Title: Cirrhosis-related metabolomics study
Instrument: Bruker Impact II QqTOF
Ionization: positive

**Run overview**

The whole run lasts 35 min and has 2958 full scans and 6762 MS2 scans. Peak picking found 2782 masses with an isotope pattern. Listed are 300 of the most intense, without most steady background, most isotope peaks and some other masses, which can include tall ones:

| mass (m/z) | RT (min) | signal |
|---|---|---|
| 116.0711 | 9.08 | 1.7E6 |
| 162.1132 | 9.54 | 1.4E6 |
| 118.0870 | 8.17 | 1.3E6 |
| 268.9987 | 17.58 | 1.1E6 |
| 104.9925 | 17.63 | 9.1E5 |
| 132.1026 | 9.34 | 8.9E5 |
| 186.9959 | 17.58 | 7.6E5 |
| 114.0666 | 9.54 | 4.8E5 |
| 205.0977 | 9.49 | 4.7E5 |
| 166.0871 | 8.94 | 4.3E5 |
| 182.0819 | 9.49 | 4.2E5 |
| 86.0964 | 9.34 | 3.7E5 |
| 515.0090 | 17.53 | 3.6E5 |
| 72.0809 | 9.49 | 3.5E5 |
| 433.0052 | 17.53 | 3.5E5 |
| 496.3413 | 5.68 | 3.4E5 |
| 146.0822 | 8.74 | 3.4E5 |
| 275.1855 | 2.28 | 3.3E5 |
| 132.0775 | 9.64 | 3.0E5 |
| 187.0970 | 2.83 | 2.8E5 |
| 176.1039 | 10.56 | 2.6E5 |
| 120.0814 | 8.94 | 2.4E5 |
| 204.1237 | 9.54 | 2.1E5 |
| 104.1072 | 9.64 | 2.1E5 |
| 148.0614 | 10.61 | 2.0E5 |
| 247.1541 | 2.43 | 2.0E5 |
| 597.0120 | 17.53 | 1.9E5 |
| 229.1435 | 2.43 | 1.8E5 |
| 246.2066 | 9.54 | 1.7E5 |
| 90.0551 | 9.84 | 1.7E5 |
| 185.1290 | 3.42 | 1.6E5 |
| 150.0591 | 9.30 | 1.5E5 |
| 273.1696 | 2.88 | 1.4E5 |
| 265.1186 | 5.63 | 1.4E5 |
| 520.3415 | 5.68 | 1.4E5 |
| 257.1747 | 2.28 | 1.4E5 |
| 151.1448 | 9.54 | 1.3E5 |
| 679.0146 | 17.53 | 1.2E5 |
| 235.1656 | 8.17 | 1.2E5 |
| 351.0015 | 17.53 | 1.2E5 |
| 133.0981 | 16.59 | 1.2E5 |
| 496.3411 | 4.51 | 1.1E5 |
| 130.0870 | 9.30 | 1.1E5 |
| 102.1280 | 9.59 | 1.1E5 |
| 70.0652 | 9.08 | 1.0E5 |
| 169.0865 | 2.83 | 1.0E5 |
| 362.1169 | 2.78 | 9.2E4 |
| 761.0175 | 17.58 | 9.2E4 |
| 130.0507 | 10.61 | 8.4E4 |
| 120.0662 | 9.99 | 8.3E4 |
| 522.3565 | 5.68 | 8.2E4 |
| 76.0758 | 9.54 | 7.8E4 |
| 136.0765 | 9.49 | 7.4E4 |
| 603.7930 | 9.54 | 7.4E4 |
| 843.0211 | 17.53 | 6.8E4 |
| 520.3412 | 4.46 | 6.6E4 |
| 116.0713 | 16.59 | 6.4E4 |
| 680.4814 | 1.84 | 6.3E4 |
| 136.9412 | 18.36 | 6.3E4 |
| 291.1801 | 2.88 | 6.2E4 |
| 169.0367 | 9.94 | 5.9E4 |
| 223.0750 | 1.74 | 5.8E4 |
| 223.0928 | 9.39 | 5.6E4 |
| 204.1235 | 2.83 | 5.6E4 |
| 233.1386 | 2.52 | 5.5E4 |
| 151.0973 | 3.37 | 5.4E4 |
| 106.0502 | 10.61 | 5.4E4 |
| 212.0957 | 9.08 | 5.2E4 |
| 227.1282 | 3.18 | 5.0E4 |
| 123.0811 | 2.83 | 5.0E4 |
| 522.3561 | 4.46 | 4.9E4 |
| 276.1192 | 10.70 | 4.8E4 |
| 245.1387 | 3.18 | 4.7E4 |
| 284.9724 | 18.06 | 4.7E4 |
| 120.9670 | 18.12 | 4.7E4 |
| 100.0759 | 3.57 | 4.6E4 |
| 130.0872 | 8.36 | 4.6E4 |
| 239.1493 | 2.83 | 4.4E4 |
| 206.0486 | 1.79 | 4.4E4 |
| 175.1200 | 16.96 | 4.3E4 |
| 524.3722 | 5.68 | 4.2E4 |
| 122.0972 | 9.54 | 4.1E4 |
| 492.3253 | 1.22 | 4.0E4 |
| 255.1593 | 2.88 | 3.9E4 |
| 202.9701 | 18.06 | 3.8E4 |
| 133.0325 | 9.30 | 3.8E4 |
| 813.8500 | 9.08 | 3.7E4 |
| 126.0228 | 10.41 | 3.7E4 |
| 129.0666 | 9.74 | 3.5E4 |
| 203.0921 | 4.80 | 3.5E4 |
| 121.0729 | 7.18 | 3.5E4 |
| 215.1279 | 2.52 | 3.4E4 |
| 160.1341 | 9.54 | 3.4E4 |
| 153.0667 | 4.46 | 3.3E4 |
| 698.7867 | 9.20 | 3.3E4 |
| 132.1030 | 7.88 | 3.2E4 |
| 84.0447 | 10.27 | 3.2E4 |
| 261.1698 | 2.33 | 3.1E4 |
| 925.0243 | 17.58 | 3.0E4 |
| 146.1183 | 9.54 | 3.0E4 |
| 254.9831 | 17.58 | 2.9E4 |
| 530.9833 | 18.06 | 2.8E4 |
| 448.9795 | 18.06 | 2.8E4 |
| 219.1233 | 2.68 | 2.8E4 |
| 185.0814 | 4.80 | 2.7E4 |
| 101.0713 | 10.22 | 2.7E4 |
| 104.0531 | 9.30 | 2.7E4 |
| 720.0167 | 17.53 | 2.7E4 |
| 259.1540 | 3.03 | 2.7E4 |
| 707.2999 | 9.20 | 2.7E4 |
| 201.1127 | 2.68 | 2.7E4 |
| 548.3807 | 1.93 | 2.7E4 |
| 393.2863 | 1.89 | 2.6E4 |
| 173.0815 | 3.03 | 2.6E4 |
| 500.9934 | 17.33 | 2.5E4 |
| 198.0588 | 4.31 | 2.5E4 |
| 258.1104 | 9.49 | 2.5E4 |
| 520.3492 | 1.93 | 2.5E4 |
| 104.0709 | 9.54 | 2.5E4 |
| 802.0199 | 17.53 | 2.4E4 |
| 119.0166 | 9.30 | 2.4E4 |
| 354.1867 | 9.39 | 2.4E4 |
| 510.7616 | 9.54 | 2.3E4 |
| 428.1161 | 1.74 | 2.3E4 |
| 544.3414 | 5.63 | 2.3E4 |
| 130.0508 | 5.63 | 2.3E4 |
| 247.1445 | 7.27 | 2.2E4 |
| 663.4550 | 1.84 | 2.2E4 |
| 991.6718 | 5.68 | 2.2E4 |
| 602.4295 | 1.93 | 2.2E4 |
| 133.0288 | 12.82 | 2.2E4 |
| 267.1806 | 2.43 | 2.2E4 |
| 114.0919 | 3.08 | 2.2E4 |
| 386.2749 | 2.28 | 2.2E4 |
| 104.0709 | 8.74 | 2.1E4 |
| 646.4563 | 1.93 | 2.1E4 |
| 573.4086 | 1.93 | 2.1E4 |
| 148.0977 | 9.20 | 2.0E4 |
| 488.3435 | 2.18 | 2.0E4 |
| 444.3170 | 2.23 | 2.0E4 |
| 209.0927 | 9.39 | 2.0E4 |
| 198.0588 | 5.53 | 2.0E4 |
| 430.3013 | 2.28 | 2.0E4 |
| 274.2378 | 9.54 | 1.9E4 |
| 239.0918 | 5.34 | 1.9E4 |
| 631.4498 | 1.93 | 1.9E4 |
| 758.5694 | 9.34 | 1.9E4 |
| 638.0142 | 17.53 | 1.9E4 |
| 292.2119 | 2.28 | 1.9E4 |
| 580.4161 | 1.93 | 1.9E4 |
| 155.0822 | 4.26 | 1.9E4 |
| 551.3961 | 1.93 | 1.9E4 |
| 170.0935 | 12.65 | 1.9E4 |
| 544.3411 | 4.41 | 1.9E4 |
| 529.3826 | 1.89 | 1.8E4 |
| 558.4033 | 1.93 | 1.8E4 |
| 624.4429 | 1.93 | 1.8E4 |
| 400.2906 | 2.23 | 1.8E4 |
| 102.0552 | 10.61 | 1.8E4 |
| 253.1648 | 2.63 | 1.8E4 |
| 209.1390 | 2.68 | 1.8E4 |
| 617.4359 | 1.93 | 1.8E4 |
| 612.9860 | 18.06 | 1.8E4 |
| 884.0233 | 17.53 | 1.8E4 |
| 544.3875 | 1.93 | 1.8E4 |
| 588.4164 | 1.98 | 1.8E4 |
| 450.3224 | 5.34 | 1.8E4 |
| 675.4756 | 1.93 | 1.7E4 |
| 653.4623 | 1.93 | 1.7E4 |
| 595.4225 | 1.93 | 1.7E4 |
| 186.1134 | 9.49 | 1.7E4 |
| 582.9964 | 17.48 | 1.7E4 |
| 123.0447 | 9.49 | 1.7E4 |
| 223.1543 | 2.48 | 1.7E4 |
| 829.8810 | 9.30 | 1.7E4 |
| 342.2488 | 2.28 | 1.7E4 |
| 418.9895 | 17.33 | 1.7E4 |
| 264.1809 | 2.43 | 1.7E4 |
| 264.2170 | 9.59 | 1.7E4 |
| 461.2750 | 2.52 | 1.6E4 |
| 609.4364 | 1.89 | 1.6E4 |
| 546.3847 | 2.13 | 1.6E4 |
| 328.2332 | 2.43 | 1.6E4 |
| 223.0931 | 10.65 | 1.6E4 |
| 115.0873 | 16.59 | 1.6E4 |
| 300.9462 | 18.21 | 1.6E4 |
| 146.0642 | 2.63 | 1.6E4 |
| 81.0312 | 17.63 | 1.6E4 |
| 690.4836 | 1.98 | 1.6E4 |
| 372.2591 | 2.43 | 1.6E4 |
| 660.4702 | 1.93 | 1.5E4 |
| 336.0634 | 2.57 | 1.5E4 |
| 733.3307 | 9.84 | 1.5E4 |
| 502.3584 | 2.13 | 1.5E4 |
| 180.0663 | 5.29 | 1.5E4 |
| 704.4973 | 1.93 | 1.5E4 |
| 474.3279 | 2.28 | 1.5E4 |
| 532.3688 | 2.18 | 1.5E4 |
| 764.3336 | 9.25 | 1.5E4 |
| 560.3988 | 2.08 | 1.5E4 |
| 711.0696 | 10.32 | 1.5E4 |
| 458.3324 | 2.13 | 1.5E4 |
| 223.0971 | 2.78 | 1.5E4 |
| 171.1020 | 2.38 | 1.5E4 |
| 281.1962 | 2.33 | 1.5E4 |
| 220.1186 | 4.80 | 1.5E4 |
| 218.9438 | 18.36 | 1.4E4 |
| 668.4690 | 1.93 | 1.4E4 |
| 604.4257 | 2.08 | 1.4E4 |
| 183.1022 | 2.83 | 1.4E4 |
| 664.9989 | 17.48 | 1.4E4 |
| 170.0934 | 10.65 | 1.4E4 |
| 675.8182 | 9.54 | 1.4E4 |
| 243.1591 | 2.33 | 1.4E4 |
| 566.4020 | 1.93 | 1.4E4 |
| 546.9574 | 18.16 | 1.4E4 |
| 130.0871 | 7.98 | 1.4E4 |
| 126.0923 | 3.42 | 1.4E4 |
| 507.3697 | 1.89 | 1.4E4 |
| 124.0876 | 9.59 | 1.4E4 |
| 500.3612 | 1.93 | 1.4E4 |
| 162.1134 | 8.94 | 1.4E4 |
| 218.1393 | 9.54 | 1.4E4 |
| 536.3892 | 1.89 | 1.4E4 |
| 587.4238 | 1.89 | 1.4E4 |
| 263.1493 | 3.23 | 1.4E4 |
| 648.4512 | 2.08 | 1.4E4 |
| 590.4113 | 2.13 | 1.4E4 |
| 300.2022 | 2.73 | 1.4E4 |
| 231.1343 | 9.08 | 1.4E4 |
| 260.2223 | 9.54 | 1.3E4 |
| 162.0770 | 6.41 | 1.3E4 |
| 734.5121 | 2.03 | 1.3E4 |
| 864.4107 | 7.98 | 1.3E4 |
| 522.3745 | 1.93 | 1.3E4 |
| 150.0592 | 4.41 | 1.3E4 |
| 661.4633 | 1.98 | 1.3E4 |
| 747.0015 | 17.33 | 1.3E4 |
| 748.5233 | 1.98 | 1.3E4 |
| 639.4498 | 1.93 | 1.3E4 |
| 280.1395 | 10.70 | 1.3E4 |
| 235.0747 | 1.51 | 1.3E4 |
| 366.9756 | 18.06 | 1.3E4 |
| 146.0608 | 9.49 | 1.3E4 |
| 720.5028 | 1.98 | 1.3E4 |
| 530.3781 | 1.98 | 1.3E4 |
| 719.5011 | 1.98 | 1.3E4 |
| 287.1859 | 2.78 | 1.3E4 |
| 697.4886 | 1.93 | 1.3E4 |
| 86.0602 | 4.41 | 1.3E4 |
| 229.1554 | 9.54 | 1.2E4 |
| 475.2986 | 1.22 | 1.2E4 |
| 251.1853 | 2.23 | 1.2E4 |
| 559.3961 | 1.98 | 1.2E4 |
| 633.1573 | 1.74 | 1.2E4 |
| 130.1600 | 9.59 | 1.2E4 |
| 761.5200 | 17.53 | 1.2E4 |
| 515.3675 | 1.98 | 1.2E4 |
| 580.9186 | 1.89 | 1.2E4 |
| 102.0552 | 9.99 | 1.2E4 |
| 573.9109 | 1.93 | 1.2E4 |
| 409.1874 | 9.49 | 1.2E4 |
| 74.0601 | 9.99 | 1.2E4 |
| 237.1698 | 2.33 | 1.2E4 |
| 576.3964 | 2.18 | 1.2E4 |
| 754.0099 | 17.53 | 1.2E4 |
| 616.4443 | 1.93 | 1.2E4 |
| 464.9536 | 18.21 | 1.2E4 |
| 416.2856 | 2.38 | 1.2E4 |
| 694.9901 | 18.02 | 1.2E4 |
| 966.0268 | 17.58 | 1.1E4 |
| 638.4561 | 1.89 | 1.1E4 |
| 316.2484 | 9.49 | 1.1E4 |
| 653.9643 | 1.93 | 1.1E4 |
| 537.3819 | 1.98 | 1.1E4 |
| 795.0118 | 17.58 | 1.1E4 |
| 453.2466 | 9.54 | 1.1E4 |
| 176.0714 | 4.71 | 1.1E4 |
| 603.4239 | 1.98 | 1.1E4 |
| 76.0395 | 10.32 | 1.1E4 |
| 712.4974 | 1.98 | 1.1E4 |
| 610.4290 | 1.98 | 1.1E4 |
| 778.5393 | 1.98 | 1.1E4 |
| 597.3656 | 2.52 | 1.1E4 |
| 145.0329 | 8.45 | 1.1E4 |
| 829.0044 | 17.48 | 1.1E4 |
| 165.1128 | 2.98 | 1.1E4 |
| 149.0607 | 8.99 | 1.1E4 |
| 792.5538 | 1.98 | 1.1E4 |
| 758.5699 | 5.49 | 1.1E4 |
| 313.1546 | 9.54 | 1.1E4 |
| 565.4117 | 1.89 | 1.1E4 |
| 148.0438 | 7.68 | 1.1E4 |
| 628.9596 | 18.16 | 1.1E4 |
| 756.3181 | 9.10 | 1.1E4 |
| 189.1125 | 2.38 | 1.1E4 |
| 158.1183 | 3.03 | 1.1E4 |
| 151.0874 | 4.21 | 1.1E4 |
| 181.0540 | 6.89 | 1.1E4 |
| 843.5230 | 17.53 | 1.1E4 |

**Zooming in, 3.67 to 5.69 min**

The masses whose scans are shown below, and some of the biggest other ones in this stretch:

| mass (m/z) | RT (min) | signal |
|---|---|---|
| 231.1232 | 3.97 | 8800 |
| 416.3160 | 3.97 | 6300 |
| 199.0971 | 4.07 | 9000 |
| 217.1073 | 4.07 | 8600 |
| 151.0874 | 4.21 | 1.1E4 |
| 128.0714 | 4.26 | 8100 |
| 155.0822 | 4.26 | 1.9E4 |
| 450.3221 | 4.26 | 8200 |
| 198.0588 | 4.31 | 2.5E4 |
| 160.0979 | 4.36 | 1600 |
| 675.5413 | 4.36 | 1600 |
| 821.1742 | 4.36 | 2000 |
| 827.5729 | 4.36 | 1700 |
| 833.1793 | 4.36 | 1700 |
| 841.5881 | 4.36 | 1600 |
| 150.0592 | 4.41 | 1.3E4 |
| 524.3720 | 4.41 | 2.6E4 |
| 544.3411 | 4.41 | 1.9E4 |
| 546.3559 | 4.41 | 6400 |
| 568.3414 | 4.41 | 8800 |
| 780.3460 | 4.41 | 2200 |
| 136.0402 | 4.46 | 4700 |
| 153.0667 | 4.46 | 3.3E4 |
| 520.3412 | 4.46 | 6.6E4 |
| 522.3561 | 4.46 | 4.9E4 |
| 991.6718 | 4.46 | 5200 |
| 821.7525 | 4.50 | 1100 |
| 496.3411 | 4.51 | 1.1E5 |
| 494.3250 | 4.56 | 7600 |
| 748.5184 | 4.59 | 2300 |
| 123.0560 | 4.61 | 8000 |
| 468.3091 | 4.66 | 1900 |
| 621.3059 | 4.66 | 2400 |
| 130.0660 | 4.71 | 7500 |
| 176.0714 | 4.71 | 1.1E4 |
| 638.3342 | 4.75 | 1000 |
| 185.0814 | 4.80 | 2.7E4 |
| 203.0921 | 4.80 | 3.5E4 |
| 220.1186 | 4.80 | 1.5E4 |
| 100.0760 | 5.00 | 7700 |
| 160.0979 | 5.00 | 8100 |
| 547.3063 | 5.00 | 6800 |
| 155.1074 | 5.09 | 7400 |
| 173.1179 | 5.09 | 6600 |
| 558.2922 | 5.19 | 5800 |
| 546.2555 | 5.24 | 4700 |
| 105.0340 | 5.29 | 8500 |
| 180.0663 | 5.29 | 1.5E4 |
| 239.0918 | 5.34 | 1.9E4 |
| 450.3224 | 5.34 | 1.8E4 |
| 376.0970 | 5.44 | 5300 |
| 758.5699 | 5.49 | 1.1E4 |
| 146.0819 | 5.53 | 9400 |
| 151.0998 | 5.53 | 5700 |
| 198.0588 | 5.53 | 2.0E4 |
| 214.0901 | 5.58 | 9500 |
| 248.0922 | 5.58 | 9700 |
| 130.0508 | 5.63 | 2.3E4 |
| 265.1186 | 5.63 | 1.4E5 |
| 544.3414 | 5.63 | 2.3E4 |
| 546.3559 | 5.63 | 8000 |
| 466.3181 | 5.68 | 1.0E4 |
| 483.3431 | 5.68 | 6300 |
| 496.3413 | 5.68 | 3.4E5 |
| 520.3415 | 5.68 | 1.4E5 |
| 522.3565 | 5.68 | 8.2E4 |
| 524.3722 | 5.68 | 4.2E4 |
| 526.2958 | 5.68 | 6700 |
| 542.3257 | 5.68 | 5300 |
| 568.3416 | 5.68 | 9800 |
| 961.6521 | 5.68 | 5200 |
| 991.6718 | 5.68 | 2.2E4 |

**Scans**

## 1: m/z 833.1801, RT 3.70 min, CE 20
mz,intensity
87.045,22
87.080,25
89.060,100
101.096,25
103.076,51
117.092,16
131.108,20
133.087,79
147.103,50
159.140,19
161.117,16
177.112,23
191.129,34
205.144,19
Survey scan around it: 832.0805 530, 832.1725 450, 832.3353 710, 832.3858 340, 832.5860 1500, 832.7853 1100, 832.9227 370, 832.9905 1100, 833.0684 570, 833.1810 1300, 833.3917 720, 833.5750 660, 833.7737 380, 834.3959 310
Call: By mass alone: 89.060 C4H9O2+, 87.045 C4H7O2+. Often a marker: 89.060 (polyethylene glycol unit); isomers are possible. No formula scored well. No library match. The spectrum may be mixed.

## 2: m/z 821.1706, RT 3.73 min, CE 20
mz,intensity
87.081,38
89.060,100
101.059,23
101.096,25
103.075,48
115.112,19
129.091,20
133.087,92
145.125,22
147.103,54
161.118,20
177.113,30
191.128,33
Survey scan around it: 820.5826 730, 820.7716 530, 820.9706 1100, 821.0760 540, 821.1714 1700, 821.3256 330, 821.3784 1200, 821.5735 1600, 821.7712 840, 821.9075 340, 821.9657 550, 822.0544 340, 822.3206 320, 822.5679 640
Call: By mass alone: 145.125 C8H17O2+, 89.060 C4H9O2+. Often a marker: 89.060 (polyethylene glycol unit); isomers are possible. No formula scored well. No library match. The spectrum may be mixed.

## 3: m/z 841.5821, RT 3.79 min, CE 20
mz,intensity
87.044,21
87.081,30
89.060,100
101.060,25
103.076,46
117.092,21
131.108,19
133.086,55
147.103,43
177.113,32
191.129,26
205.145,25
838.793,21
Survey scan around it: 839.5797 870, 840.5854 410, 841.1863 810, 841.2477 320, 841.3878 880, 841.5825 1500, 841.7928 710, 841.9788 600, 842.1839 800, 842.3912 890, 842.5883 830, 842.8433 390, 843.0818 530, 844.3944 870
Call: By mass alone: 89.060 C4H9O2+, 87.044 C4H7O2+. Often a marker: 89.060 (polyethylene glycol unit); isomers are possible. No formula scored well. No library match. The spectrum may be mixed.

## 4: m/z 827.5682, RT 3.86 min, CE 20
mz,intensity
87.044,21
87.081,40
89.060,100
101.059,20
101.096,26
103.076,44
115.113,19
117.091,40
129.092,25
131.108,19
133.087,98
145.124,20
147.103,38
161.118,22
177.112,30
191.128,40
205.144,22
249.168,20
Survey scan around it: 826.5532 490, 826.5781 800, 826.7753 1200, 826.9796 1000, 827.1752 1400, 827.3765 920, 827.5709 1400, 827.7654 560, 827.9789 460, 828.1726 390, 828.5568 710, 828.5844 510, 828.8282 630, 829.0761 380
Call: By mass alone: 89.060 C4H9O2+, 87.044 C4H7O2+. Often a marker: 89.060 (polyethylene glycol unit); isomers are possible. No formula scored well. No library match. The spectrum may be mixed.

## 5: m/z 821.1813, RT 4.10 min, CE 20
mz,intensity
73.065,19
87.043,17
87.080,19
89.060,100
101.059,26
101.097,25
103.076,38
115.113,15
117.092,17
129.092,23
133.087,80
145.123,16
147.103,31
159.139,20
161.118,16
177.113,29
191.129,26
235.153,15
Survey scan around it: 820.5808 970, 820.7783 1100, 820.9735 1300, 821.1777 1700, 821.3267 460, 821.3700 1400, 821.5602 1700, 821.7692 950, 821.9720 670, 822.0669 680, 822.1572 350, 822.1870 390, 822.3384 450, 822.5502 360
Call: By mass alone: 89.060 C4H9O2+, 87.043 C4H7O2+. Often a marker: 89.060 (polyethylene glycol unit); isomers are possible. No formula scored well. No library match. The spectrum may be mixed.

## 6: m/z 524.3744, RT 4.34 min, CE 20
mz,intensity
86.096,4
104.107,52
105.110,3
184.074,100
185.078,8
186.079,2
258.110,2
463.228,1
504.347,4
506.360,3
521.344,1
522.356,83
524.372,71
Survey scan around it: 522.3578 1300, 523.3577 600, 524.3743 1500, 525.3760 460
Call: Fragments are those of a lysophosphatidylcholine. Mass fits LPC 18:0, C26H54NO7P, as [M+H]+.
Peak assignments: 104.107 C5H14NO+ | 184.074 C5H15NO4P+ | 524.372 C26H55NO7P+ precursor

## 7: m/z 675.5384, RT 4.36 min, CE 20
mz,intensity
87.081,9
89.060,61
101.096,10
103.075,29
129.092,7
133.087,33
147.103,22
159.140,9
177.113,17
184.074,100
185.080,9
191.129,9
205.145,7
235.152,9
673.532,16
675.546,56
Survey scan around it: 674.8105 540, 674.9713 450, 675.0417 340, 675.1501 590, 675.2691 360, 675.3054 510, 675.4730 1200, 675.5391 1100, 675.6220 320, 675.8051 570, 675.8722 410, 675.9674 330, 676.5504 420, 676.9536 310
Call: Probably SM 32:1;O2, C37H75N2O6P, as [M+H]+. A better scan would help confirm this. The spectrum may be mixed.
Peak assignments: 87.081 C5H11O+ | 101.096 C6H13O+ | 103.075 C5H11O2+ | 129.092 C7H13O2+ | 147.103 C7H15O3+ | 159.140 C9H19O2+ | 184.074 C5H15NO4P+ | 675.546 C37H76N2O6P+ precursor

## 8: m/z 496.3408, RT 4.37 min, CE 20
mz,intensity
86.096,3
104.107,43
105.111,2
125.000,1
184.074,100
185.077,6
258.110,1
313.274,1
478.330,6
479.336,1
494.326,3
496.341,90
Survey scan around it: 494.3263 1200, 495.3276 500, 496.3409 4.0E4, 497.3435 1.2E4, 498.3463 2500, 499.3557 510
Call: Fragments are those of a lysophosphatidylcholine. Mass fits LPC 16:0, C24H50NO7P, as [M+H]+.
Peak assignments: 104.107 C5H14NO+ | 184.074 C5H15NO4P+ | 478.330 C24H49NO6P+ loss of H2O | 496.341 C24H51NO7P+ precursor

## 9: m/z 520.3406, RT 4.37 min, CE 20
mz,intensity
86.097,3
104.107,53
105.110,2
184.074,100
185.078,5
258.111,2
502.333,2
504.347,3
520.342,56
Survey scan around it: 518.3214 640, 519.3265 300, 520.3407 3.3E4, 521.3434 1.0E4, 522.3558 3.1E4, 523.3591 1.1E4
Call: Lipid: LPC 18:2 (C26H50NO7P, [M+H]+).
Peak assignments: 104.107 C5H14NO+ | 184.074 C5H15NO4P+ | 520.342 C26H51NO7P+ precursor

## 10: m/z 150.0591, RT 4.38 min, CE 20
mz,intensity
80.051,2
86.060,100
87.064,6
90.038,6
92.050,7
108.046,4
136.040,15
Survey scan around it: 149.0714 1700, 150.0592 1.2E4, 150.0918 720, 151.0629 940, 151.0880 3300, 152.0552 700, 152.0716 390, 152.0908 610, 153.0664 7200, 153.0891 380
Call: C5H12NO2S+; most likely C5H11NO2S as [M+H]+. No structure assigned.
Peak assignments: 86.060 C4H8NO+ loss of CH4OS | 90.038 C3H8NS+ loss of C2H4O2 | 108.046 C3H10NOS+ loss of C2H2O

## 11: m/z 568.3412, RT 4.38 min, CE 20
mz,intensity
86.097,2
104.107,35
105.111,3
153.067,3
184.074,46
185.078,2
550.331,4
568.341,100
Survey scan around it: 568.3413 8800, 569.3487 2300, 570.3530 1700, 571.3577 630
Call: Level 3: LPC 22:6 | C30H50NO7P | [M+H]+.
Peak assignments: 86.097 C5H12N+ | 104.107 C5H14NO+ | 153.067 C5H14O3P+ | 184.074 C5H15NO4P+ | 550.331 C30H49NO6P+ loss of H2O | 568.341 C30H51NO7P+ precursor

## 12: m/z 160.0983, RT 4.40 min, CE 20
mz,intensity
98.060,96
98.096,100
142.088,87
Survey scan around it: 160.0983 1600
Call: C7H14NO3+; most likely C7H13NO3 as [M+H]+. No structure assigned.
Peak assignments: 98.060 C5H8NO+ loss of C2H6O2 | 98.096 C6H12N+ loss of CH2O3 | 142.088 C7H12NO2+ loss of H2O

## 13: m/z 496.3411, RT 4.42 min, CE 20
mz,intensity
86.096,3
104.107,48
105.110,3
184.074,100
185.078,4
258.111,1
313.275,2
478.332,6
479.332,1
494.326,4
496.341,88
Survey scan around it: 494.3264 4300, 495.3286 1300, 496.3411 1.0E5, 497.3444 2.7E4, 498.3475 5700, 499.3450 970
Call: [M+H]+ of LPC 16:0, C24H50NO7P (rule-based lipid annotation). The spectrum gives chain length, not branching or attachment site.
Peak assignments: 104.107 C5H14NO+ | 184.074 C5H15NO4P+ | 478.332 C24H49NO6P+ loss of H2O | 496.341 C24H51NO7P+ precursor

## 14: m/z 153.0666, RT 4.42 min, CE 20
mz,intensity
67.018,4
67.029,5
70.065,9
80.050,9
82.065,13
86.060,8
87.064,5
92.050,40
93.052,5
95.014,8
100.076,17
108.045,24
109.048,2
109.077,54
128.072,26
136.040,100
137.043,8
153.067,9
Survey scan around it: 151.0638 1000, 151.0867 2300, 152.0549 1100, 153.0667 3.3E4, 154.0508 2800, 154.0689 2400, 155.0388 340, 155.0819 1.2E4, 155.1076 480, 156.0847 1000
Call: [M+H]+ of C7H8N2O2; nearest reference c1cc(=O)c(C(N)=O)cn1C, or a close isomer. Class: Organoheterocyclic compounds > Pyridines and derivatives.
Peak assignments: 67.018 C4H3O+ loss of C3H6N2O | 80.050 C5H6N+ loss of C2H3NO2 | 92.050 C6H6N+ loss of CH3NO2 | 95.014 C5H3O2+ loss of C2H6N2 | 108.045 C6H6NO+ loss of CH3NO | 136.040 C7H6NO2+ loss of NH3 | 153.067 C7H9N2O2+ precursor

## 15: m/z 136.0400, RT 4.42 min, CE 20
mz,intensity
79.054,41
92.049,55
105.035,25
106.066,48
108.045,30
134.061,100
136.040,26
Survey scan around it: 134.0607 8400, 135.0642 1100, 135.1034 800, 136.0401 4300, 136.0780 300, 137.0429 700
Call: Elutes with scan 14, and together they fit one molecule, C7H8N2O2, as [M+H]+ there and [M+H-NH3]+ here. The ion is then C7H6NO2+.

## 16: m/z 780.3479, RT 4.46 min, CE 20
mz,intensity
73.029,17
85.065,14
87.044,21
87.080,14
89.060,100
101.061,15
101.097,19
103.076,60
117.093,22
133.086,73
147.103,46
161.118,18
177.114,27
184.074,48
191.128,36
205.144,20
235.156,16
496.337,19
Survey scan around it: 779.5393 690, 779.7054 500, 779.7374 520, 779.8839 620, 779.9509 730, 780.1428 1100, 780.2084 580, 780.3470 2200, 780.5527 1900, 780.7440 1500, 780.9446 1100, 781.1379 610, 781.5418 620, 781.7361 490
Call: By mass alone: 89.060 C4H9O2+, 87.044 C4H7O2+, 73.029 C3H5O2+. Often a marker: 89.060 (polyethylene glycol unit); isomers are possible. No formula scored well. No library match. The spectrum may be mixed.

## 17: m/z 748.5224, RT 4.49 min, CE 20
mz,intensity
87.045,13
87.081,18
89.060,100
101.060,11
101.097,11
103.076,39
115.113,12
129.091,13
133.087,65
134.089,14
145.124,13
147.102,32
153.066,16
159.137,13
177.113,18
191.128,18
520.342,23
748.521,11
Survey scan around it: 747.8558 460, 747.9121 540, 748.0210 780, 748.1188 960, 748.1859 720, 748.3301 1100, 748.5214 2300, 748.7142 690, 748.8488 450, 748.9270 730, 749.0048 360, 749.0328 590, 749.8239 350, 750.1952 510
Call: By mass alone: 89.060 C4H9O2+, 87.045 C4H7O2+. Often a marker: 89.060 (polyethylene glycol unit); isomers are possible. No formula scored well. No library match. The spectrum may be mixed.

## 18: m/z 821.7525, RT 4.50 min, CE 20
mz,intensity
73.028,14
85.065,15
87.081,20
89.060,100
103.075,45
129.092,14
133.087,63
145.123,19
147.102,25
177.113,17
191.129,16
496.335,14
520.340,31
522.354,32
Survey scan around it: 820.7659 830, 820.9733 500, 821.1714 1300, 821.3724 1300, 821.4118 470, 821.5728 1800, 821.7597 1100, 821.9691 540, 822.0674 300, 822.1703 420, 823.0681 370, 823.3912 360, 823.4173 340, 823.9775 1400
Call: By mass alone: 89.060 C4H9O2+, 73.028 C3H5O2+. Often a marker: 89.060 (polyethylene glycol unit); isomers are possible. No formula scored well. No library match. The spectrum may be mixed.

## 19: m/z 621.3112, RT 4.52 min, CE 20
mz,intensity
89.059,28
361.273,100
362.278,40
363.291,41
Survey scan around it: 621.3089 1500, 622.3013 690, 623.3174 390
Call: Ion formula probably C29H50O12P+. Another ion of the same compound would help confirm this.
Peak assignments: 89.059 C4H9O2+ | 361.273 C23H37O3+ | 363.291 C23H39O3+

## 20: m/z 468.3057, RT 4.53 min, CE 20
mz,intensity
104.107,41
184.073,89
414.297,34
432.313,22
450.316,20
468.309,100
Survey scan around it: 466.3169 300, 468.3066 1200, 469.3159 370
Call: Ion formula C22H47NO7P+; adduct and structure open.
Peak assignments: 104.107 C5H14NO+ | 184.073 C5H15NO4P+ | 414.297 C19H45NO6P+ loss of C3H2O | 468.309 C22H47NO7P+ precursor

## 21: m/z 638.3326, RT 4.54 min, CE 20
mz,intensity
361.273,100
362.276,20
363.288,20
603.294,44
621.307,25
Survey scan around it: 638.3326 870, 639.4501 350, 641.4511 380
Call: Probably LPI 20:4, C29H49O12P, as [M+NH4]+.
Peak assignments: 361.273 C23H37O3+ | 363.288 C23H39O3+ | 603.294 C29H48O11P+ loss of H2O + NH3 | 621.307 C29H50O12P+ loss of NH3

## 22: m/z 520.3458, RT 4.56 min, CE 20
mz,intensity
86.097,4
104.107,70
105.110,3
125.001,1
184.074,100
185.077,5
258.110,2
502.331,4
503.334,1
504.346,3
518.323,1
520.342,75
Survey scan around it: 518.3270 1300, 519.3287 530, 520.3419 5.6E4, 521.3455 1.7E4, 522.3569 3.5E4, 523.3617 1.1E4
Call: C26H51NO7P+; most likely C26H50NO7P as [M+H]+. No structure assigned. Likely class: Glycerophospholipids.
Peak assignments: 104.107 C5H14NO+ | 184.074 C5H15NO4P+ | 520.342 C26H51NO7P+ precursor

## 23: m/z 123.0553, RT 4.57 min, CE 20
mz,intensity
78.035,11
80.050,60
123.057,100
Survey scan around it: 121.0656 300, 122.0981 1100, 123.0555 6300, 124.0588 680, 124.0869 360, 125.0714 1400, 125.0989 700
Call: [M+H]+ of C6H6N2O: Nicotinamide, NC(=O)c1cccnc1. Likely class: Pyridines and derivatives.
Possible structures for C6H6N2O [M+H]+ (probability): 0.94 Nicotinamide, NC(=O)c1cccnc1 | 0.06 something else
Peak assignments: 78.035 C5H4N+ loss of CH3NO | 80.050 C5H6N+ loss of HNCO | 123.057 C6H7N2O+ precursor

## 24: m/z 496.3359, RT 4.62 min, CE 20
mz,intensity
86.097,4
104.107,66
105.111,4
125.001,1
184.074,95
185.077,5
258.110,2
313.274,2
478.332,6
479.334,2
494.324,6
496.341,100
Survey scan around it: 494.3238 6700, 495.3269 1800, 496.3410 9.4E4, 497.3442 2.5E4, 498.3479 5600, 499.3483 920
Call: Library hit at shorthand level: LPC 16:0 | C24H51NO7P | [M]+. Branching and the place of the chain on the backbone are not determined. Compound class: lysophosphatidylcholine.
Peak assignments: 86.097 C5H12N+ | 104.107 C5H14NO+ | 125.001 C2H6O4P+ | 184.074 C5H15NO4P+ | 258.110 C8H21NO6P+ | 313.274 C19H37O3+ loss of C5H14NO4P | 478.332 C24H49NO6P+ loss of H2O | 496.341 C24H51NO7P+ precursor

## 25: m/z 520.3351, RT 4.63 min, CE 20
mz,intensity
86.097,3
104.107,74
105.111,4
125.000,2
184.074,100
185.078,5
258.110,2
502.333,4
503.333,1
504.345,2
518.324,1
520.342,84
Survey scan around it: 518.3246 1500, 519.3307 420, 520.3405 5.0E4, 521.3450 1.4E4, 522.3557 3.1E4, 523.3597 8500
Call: LPC 18:2, C26H50NO7P, [M+H]+ (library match). Class: lysophosphatidylcholine.
Peak assignments: 86.097 C5H12N+ | 104.107 C5H14NO+ | 125.000 C2H6O4P+ | 184.074 C5H15NO4P+ | 502.333 C26H49NO6P+ loss of H2O | 520.342 C26H51NO7P+ precursor

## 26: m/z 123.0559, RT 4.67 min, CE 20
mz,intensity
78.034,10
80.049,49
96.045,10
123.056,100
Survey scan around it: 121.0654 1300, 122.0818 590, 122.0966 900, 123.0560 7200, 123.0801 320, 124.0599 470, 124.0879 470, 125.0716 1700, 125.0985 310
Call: Likely Nicotinamide, NC(=O)c1cccnc1 (C6H6N2O, [M+H]+). Likely class: Pyridines and derivatives.
Possible structures for C6H6N2O [M+H]+ (probability): 0.90 Nicotinamide, NC(=O)c1cccnc1 | 0.10 something else
Peak assignments: 78.034 C5H4N+ loss of CH3NO | 80.049 C5H6N+ loss of HNCO | 96.045 C5H6NO+ loss of HCN | 123.056 C6H7N2O+ precursor

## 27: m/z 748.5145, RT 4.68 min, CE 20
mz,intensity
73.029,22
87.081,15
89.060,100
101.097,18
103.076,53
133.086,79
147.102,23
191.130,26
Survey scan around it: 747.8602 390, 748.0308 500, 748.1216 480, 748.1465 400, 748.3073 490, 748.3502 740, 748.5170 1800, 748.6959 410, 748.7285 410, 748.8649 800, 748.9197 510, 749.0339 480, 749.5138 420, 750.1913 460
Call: By mass alone: 89.060 C4H9O2+, 73.029 C3H5O2+. Often a marker: 89.060 (polyethylene glycol unit); isomers are possible. Formula candidates: C39H75NO10P+ 0.40. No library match. The spectrum may be mixed.

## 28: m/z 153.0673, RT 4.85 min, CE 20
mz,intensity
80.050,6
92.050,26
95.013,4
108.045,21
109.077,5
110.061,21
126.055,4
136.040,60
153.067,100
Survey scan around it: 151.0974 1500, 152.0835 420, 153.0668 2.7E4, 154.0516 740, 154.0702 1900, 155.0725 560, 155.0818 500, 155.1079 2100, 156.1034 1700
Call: Ion formula C7H9N2O2+; adduct and structure open. Likely class: Pyridines and derivatives.
Peak assignments: 80.050 C5H6N+ loss of C2H3NO2 | 92.050 C6H6N+ loss of CH3NO2 | 95.013 C5H3O2+ loss of C2H6N2 | 108.045 C6H6NO+ loss of CH3NO | 109.077 C6H9N2+ loss of CO2 | 110.061 C6H8NO+ loss of HNCO | 126.055 C6H8NO2+ loss of HCN | 136.040 C7H6NO2+ loss of NH3 | 153.067 C7H9N2O2+ precursor

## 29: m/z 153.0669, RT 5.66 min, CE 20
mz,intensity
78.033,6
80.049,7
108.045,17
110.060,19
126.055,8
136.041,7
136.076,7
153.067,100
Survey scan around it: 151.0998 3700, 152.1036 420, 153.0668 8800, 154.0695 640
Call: Tentatively N1-Methyl-2-pyridone-5-carboxamide, Cn1cc(C(N)=O)ccc1=O (C7H8N2O2, [M+H]+). Likely class: Pyridines and derivatives.
Possible structures for C7H8N2O2 [M+H]+ (probability): 0.69 N1-Methyl-2-pyridone-5-carboxamide, Cn1cc(C(N)=O)ccc1=O | 0.31 something else
Peak assignments: 78.033 C5H4N+ loss of C2H5NO2 | 80.049 C5H6N+ loss of C2H3NO2 | 108.045 C6H6NO+ loss of CH3NO | 110.060 C6H8NO+ loss of HNCO | 126.055 C6H8NO2+ loss of HCN | 136.041 C7H6NO2+ loss of NH3 | 153.067 C7H9N2O2+ precursor

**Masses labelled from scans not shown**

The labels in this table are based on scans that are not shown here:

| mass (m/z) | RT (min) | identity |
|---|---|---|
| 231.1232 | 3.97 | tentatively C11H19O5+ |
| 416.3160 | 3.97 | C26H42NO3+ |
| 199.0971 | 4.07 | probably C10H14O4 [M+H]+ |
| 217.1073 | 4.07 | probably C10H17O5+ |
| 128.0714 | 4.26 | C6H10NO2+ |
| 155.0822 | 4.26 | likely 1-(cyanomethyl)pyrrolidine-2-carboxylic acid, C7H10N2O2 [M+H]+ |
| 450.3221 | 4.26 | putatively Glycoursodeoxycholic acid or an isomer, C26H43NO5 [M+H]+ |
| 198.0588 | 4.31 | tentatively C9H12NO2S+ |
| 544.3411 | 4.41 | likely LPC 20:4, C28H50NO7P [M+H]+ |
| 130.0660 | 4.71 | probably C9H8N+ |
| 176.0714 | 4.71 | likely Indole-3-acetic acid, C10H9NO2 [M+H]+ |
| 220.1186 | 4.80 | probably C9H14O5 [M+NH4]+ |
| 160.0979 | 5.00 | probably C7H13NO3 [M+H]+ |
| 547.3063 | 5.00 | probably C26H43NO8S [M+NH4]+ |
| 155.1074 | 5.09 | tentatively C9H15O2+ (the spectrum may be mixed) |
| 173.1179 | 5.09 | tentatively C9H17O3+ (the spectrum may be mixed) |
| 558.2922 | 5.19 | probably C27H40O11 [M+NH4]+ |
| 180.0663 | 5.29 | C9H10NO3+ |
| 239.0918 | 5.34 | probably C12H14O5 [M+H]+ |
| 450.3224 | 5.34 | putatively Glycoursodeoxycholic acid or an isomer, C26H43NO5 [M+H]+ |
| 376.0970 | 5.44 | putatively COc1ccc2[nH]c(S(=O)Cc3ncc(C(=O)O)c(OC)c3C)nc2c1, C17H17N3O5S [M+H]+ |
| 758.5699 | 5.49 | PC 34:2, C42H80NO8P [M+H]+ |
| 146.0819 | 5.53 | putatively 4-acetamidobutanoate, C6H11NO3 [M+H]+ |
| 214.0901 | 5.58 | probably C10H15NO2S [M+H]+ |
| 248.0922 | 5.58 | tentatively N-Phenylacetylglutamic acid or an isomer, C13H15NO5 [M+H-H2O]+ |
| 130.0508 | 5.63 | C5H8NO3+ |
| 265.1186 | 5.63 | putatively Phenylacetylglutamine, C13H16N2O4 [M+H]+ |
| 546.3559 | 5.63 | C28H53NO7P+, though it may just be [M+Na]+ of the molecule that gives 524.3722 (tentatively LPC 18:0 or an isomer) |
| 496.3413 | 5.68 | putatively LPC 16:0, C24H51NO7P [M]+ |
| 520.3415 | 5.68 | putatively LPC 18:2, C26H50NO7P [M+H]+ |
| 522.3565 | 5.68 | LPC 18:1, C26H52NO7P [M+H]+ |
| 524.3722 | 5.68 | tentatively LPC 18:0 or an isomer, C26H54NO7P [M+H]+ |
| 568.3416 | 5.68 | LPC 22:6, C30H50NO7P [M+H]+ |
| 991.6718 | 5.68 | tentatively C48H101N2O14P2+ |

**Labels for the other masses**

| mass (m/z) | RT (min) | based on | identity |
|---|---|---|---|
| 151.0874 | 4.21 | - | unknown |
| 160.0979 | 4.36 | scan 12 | probably C7H13NO3 [M+H]+ |
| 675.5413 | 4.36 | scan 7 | likely SM 32:1;O2, C37H75N2O6P [M+H]+ (the spectrum may be mixed) |
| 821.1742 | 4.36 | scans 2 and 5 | unknown |
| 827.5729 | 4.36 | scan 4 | unknown |
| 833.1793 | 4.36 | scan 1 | unknown |
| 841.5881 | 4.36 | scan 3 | unknown |
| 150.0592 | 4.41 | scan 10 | probably C5H11NO2S [M+H]+ |
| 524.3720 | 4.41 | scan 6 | LPC 18:0, C26H54NO7P [M+H]+ |
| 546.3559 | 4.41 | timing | probably [M+Na]+ of the molecule that gives 524.3720 (LPC 18:0) |
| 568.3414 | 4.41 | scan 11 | LPC 22:6, C30H50NO7P [M+H]+ |
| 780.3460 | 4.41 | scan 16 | unknown |
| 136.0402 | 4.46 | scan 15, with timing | probably [M+H-NH3]+ of the molecule that gives 153.0667 (tentatively Cn1ccc(=O)c(C(N)=O)c1 or an isomer) |
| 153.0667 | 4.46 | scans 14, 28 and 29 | tentatively Cn1ccc(=O)c(C(N)=O)c1 or an isomer, C7H8N2O2 [M+H]+ |
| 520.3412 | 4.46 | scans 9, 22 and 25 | LPC 18:2, C26H50NO7P [M+H]+ |
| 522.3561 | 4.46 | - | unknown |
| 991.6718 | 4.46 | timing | probably [2M+H]+ of the molecule that gives 496.3411 (LPC 16:0) |
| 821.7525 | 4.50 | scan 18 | unknown |
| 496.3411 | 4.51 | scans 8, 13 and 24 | LPC 16:0, C24H50NO7P [M+H]+ |
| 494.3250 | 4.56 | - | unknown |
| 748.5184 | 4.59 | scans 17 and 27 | unknown |
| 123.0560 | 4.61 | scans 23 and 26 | Nicotinamide, C6H6N2O [M+H]+ |
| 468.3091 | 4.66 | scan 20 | C22H47NO7P+ |
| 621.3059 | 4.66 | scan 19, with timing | probably [M+H]+ of the molecule that gives 638.3342 (likely LPI 20:4) |
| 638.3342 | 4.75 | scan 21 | likely LPI 20:4, C29H49O12P [M+NH4]+ |
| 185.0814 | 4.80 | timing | probably [M+H-H2O]+ of the molecule that gives 220.1186 (C9H14O5) |
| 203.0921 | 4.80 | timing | probably [M+H]+ of the molecule that gives 220.1186 (C9H14O5) |
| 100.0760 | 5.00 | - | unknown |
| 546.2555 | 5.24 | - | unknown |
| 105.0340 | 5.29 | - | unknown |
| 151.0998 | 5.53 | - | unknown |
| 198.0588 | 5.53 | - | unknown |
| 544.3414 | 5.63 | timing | probably [M+Na]+ of the molecule that gives 522.3565 (LPC 18:1) |
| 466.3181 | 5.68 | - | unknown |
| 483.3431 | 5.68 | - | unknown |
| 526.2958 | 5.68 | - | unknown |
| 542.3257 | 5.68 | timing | probably [M+Na]+ of the molecule that gives 520.3415 (putatively LPC 18:2) |
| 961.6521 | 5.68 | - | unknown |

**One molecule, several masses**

- At 4.41 min, 2 masses probably come from one molecule, LPC 18:0 (C26H54NO7P): 524.3720 [M+H]+ and 546.3559 [M+Na]+.
- At 4.46 min, 2 masses probably come from one molecule, tentatively Cn1ccc(=O)c(C(N)=O)c1 or an isomer (C7H8N2O2): 153.0667 [M+H]+ and 136.0402 [M+H-NH3]+.
- At 4.51 min, 2 masses probably come from one molecule, LPC 16:0 (C24H50NO7P): 496.3411 [M+H]+ and 991.6718 [2M+H]+.
- At 4.75 min, 2 masses probably come from one molecule, likely LPI 20:4 (C29H49O12P): 638.3342 [M+NH4]+ and 621.3059 [M+H]+.
- At 4.80 min, 3 masses probably come from one molecule, C9H14O5: 220.1186 [M+NH4]+, 203.0921 [M+H]+ and 185.0814 [M+H-H2O]+.
- At 5.68 min, 2 masses probably come from one molecule, putatively LPC 18:2 (C26H50NO7P): 520.3415 [M+H]+ and 542.3257 [M+Na]+.
- At 5.68 min, 2 masses probably come from one molecule, LPC 18:1 (C26H52NO7P): 522.3565 [M+H]+ and 544.3414 [M+Na]+.